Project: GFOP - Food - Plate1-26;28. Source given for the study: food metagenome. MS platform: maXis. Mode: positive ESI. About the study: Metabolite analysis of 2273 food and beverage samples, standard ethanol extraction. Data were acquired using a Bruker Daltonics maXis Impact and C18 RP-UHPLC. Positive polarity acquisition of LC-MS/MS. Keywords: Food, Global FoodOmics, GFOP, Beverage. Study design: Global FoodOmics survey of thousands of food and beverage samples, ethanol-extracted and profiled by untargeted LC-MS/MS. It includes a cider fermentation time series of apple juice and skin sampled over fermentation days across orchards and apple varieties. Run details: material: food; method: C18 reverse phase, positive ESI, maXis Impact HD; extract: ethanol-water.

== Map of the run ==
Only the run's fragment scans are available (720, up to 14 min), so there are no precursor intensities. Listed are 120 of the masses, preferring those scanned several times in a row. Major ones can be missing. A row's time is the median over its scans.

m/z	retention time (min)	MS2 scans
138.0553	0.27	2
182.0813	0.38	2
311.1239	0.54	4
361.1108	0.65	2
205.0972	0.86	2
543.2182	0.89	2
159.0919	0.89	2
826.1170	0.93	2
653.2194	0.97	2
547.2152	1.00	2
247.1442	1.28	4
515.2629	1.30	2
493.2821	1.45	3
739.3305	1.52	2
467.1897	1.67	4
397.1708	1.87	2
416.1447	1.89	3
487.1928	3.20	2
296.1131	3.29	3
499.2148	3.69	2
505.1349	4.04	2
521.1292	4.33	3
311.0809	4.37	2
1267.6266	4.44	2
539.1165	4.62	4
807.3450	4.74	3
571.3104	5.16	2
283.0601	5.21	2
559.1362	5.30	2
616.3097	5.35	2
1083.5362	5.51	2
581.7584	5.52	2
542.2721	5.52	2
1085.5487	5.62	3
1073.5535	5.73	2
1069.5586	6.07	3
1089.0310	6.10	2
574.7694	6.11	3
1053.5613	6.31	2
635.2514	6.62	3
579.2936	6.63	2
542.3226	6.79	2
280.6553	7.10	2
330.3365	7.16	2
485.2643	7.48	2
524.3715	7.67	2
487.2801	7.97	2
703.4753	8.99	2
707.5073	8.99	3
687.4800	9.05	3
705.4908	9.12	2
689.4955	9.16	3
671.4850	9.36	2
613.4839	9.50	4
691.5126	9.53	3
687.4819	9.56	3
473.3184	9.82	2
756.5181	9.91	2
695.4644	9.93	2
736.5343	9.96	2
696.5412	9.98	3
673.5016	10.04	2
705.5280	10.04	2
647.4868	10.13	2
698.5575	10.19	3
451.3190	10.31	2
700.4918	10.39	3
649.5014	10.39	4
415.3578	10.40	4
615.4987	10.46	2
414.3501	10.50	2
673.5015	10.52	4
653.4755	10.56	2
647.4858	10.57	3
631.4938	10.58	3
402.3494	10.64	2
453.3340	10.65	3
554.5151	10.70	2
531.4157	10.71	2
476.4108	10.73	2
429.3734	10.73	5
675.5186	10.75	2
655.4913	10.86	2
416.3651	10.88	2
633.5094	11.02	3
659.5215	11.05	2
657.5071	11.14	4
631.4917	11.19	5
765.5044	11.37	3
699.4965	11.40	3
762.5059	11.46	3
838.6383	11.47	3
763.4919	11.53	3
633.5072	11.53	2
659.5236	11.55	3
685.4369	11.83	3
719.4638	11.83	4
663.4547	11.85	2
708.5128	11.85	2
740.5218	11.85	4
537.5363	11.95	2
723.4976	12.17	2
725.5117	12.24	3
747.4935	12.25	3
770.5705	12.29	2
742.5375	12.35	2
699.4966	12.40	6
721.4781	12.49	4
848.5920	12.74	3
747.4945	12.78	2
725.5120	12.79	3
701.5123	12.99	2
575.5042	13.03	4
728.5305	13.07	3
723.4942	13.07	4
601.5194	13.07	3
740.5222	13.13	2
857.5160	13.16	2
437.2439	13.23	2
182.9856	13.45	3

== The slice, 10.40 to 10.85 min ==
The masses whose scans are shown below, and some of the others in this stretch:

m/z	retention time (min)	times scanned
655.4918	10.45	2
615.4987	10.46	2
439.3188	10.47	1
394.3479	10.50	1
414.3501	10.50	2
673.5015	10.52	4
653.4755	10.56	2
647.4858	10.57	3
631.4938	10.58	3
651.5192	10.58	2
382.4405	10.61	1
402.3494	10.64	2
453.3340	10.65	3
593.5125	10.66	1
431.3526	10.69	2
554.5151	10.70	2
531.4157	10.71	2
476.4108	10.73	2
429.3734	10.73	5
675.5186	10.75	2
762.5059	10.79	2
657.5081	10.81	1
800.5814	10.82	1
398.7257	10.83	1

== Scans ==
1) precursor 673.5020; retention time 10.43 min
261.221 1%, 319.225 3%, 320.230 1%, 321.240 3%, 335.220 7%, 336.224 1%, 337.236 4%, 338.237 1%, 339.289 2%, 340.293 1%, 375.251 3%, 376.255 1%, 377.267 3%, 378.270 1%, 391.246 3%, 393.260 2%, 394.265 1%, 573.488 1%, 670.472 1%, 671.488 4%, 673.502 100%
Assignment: Tentative composition C39H70NaO7+. This ion alone may not settle the call. (p = 0.83).
Peak formulas, by exact mass: 673.502 = precursor | 391.246 = C21H36NaO5+ | 377.267 = C21H38NaO4+ | 375.251 = C21H36NaO4+ | 339.289 = C19H40NaO3+ | 337.236 = C18H34NaO4+ | 335.220 = C18H32NaO4+ | 321.240 = C18H34NaO3+ | 319.225 = C18H32NaO3+

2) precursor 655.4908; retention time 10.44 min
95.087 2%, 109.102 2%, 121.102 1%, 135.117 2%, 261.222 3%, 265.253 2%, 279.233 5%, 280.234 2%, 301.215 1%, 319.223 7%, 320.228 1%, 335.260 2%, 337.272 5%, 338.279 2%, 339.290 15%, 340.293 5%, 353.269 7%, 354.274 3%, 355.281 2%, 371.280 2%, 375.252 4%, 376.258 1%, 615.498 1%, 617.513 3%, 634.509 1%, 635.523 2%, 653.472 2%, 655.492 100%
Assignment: C39H68NaO6+; most likely C39H68O6 as [M+Na]+. No structure assigned. (p = 0.86).
Peak formulas, by exact mass: 655.492 = precursor | 375.252 = C21H36NaO4+ | 371.280 = C21H39O5+ | 353.269 = C21H37O4+ | 339.290 = C21H39O3+ | 337.272 = C19H38NaO3+ | 301.215 = C18H30NaO2+ | 279.233 = C18H31O2+ | 265.253 = C18H33O+ | 261.222 = C18H29O+ | 135.117 = C10H15+ | 121.102 = C9H13+ | 109.102 = C8H13+

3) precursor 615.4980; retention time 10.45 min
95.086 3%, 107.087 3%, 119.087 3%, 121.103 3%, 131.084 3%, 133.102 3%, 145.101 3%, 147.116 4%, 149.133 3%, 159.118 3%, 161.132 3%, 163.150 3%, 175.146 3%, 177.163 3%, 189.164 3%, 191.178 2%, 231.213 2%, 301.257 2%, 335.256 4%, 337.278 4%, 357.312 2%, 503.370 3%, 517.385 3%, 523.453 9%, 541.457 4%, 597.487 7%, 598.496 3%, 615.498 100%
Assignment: Tentative composition C39H67O5+. This scan alone may not settle the call.

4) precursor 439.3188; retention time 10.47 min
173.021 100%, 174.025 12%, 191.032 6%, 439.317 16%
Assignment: C27H44NaO3+; most likely C27H44O3 as [M+Na]+. No structure assigned. (p = 0.87). Likely class: Cinnamic acids and derivatives. This ion alone may not settle the call.
Peak formulas, by exact mass: 439.317 = precursor | 173.021 = C8H6NaO3+

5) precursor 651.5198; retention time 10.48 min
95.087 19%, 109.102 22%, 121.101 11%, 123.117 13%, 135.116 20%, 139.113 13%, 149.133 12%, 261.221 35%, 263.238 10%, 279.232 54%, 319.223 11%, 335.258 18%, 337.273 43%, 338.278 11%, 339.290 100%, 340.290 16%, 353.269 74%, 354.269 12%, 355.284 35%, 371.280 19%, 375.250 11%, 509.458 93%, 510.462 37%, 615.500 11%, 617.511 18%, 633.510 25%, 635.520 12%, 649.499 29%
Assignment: Tentative composition C39H71O7+.
Peak formulas, by exact mass: 633.510 = C39H69O6+ | 615.500 = C39H67O5+ | 509.458 = C32H61O4+ | 371.280 = C21H39O5+ | 353.269 = C21H37O4+ | 339.290 = C21H39O3+ | 335.258 = C21H35O3+ | 279.232 = C18H31O2+ | 263.238 = C18H31O+ | 261.221 = C18H29O+ | 149.133 = C11H17+ | 135.116 = C10H15+ | 123.117 = C9H15+ | 121.101 = C9H13+ | 109.102 = C8H13+ | 95.087 = C7H11+

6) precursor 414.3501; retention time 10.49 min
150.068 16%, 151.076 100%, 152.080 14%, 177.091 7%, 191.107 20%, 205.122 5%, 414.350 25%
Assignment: Tentative formulas, best first: C24H49NO2P+ 0.12.

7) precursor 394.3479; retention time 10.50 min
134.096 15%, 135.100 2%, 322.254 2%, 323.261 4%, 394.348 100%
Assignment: Tentative composition C28H44N+. (p = 0.88). Likely class: Benzene and substituted derivatives. This scan alone may not settle the call.
Chance of each structure for C28H43N [M+H]+: 0.38 DODPA, CC(C)(C)CC(C)(C)c1ccc(Nc2ccc(C(C)(C)CC(C)(C)C)cc2)cc1 | 0.13 CCCCCC(C)(C)c1ccc(Nc2ccc(C(C)(C)CCCCC)cc2)cc1 | 0.06 CCC(C)(C)C(C)(C)c1ccc(Nc2ccc(C(C)(C)C(C)(C)CC)cc2)cc1 | 0.03 CC(C)CCC(C)(C)c1ccc(Nc2ccc(C(C)(C)CC(C)(C)C)cc2)cc1 | 0.40 something else
Peak formulas, by exact mass: 394.348 = precursor | 323.261 = C23H33N+• | 322.254 = C23H32N+ | 134.096 = C9H12N+

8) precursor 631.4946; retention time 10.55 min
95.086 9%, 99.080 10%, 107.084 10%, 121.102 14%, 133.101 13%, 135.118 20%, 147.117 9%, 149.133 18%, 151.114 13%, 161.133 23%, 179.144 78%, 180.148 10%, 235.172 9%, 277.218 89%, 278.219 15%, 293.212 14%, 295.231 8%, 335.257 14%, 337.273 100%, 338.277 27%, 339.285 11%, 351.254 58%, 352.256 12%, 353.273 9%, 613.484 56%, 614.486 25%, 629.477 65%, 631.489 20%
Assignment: Tentative composition C39H67O6+.
Peak formulas, by exact mass: 631.489 = precursor | 613.484 = C39H65O5+ | 351.254 = C21H35O4+ | 337.273 = C21H37O3+ | 293.212 = C18H29O3+ | 277.218 = C18H29O2+ | 179.144 = C12H19O+ | 161.133 = C12H17+ | 149.133 = C11H17+ | 147.117 = C11H15+ | 133.101 = C10H13+ | 121.102 = C9H13+ | 99.080 = C6H11O+ | 95.086 = C7H11+

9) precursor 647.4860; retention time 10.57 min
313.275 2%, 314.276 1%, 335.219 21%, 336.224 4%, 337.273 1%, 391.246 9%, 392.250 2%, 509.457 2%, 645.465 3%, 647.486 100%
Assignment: C37H68NaO7+; most likely C37H68O7 as [M+Na]+. No structure assigned. (p = 0.73).
Peak formulas, by exact mass: 647.486 = precursor | 391.246 = C21H36NaO5+ | 335.219 = C18H32NaO4+ | 313.275 = C19H37O3+

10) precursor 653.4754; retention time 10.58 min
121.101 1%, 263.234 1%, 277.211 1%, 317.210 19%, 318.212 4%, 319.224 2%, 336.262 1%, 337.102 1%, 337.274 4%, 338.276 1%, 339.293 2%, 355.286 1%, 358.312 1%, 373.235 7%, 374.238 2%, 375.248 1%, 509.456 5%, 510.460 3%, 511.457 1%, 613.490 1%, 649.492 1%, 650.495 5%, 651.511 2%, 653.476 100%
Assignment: Tentative composition C39H66NaO6+.
Peak formulas, by exact mass: 653.476 = precursor | 373.235 = C21H34NaO4+ | 355.286 = C21H39O4+ | 337.274 = C21H37O3+ | 317.210 = C18H30NaO3+

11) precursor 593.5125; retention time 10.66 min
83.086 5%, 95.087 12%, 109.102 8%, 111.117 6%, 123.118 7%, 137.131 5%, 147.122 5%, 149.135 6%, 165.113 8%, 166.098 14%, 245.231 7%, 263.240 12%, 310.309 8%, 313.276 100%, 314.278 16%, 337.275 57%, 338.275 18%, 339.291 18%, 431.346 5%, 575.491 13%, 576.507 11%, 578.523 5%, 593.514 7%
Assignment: Small ions: 166.098 C8H12N3O+, 111.117 C8H15+, 109.102 C8H13+, 83.086 C6H11+.

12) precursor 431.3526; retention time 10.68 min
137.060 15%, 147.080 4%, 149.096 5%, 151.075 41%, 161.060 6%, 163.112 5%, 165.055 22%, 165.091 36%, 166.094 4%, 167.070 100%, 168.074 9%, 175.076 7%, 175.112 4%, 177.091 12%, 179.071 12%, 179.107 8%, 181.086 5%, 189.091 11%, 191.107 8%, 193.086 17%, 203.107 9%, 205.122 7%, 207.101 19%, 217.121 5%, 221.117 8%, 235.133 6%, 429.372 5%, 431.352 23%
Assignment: Tentative composition C28H47O3+. (p = 0.72).
Peak formulas, by exact mass: 431.352 = precursor | 235.133 = C14H19O3+ | 221.117 = C13H17O3+ | 207.101 = C12H15O3+ | 205.122 = C13H17O2+ | 203.107 = C13H15O2+ | 193.086 = C11H13O3+ | 191.107 = C12H15O2+ | 189.091 = C12H13O2+ | 181.086 = C10H13O3+ | 179.107 = C11H15O2+ | 179.071 = C10H11O3+ | 177.091 = C11H13O2+ | 175.076 = C11H11O2+ | 167.070 = C9H11O3+ | 165.091 = C10H13O2+ | 165.055 = C9H9O3+ | 163.112 = C11H15O+ | 161.060 = C10H9O2+ | 151.075 = C9H11O2+ | 149.096 = C10H13O+ | 137.060 = C8H9O2+

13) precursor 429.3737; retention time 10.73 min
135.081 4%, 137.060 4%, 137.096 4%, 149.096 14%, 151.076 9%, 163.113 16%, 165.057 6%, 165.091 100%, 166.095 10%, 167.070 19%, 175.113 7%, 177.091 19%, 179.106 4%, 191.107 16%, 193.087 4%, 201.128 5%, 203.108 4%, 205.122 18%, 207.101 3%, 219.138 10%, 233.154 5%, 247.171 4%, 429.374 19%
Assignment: Tentative composition C29H49O2+. (p = 0.58).
Peak formulas, by exact mass: 429.374 = precursor | 233.154 = C15H21O2+ | 219.138 = C14H19O2+ | 205.122 = C13H17O2+ | 201.128 = C14H17O+ | 191.107 = C12H15O2+ | 177.091 = C11H13O2+ | 175.113 = C12H15O+ | 165.091 = C10H13O2+ | 163.113 = C11H15O+ | 151.076 = C9H11O2+ | 149.096 = C10H13O+ | 137.096 = C9H13O+

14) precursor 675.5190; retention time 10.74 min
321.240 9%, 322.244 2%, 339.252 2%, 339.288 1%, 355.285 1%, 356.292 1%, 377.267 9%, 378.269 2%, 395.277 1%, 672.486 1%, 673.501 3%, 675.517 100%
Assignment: Tentative composition C39H72NaO7+. (p = 0.50).
Peak formulas, by exact mass: 675.517 = precursor | 395.277 = C21H40NaO5+ | 377.267 = C21H38NaO4+ | 355.285 = C21H39O4+ | 339.288 = C19H40NaO3+ | 339.252 = C18H36NaO4+ | 321.240 = C18H34NaO3+

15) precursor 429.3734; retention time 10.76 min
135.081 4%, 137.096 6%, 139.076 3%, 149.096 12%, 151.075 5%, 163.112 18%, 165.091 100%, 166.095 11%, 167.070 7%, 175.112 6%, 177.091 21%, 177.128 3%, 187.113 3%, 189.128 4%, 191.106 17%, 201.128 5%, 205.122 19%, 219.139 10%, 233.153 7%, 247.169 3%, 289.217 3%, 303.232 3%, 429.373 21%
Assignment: Ion formula C29H49O2+; adduct and structure open. (p = 0.96). Likely class: Prenol lipids.
Peak formulas, by exact mass: 429.373 = precursor | 233.153 = C15H21O2+ | 219.139 = C14H19O2+ | 205.122 = C13H17O2+ | 201.128 = C14H17O+ | 191.106 = C12H15O2+ | 189.128 = C13H17O+ | 177.091 = C11H13O2+ | 175.112 = C12H15O+ | 165.091 = C10H13O2+ | 163.112 = C11H15O+ | 151.075 = C9H11O2+ | 149.096 = C10H13O+ | 137.096 = C9H13O+

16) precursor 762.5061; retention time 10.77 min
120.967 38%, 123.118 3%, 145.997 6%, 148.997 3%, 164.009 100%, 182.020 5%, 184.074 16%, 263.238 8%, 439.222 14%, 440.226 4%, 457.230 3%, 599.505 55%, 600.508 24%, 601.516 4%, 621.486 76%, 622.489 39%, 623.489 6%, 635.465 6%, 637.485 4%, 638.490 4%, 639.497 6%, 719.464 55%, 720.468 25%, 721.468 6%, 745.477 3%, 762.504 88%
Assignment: Ion formula C41H74NNaO8P+; adduct and structure open. (p = 0.95). Likely class: Glycerophospholipids.
Peak formulas, by exact mass: 762.504 = precursor | 719.464 = C39H69NaO8P+ | 621.486 = C39H66NaO4+ | 599.505 = C39H67O4+ | 439.222 = C21H37NaO6P+ | 263.238 = C18H31O+ | 182.020 = C2H10NNaO5P+ | 164.009 = C2H8NNaO4P+ | 145.997 = C2H6NNaO3P+

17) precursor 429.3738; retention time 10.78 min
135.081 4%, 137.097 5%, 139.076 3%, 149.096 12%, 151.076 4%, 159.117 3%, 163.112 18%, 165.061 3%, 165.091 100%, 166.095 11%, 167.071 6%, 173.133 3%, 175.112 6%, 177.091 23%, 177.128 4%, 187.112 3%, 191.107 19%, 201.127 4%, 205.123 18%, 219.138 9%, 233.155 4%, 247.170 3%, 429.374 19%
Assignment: Ion formula C29H49O2+; adduct and structure open. (p = 0.99). Likely class: Prenol lipids.
Peak formulas, by exact mass: 429.374 = precursor | 233.155 = C15H21O2+ | 219.138 = C14H19O2+ | 205.123 = C13H17O2+ | 191.107 = C12H15O2+ | 177.128 = C12H17O+ | 177.091 = C11H13O2+ | 175.112 = C12H15O+ | 165.091 = C10H13O2+ | 163.112 = C11H15O+ | 151.076 = C9H11O2+ | 149.096 = C10H13O+ | 137.097 = C9H13O+

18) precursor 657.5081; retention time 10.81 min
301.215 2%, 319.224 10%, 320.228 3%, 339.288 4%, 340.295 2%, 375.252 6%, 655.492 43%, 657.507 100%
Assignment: Ion formula C39H70NaO6+; adduct and structure open.

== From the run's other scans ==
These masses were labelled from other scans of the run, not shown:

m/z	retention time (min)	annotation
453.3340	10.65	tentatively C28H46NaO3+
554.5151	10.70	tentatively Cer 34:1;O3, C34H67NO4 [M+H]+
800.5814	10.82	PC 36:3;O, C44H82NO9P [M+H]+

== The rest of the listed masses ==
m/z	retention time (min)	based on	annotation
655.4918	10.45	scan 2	probably C39H68O6 [M+Na]+
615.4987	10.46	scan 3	tentatively C39H67O5+
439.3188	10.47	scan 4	probably C27H44O3 [M+Na]+
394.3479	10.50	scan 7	tentatively C28H44N+
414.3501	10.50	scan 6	unassigned
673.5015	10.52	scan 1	tentatively C39H70NaO7+
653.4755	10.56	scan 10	tentatively C39H66NaO6+
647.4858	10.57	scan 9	probably C37H68O7 [M+Na]+
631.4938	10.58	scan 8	tentatively C39H67O6+
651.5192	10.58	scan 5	tentatively C39H71O7+
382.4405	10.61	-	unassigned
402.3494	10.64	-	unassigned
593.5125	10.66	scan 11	unassigned
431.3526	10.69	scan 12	tentatively C28H47O3+
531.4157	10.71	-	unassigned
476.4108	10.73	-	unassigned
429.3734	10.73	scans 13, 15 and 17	tentatively C29H49O2+
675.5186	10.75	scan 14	tentatively C39H72NaO7+
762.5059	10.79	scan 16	C41H74NNaO8P+
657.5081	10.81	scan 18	probably C39H70NaO6+
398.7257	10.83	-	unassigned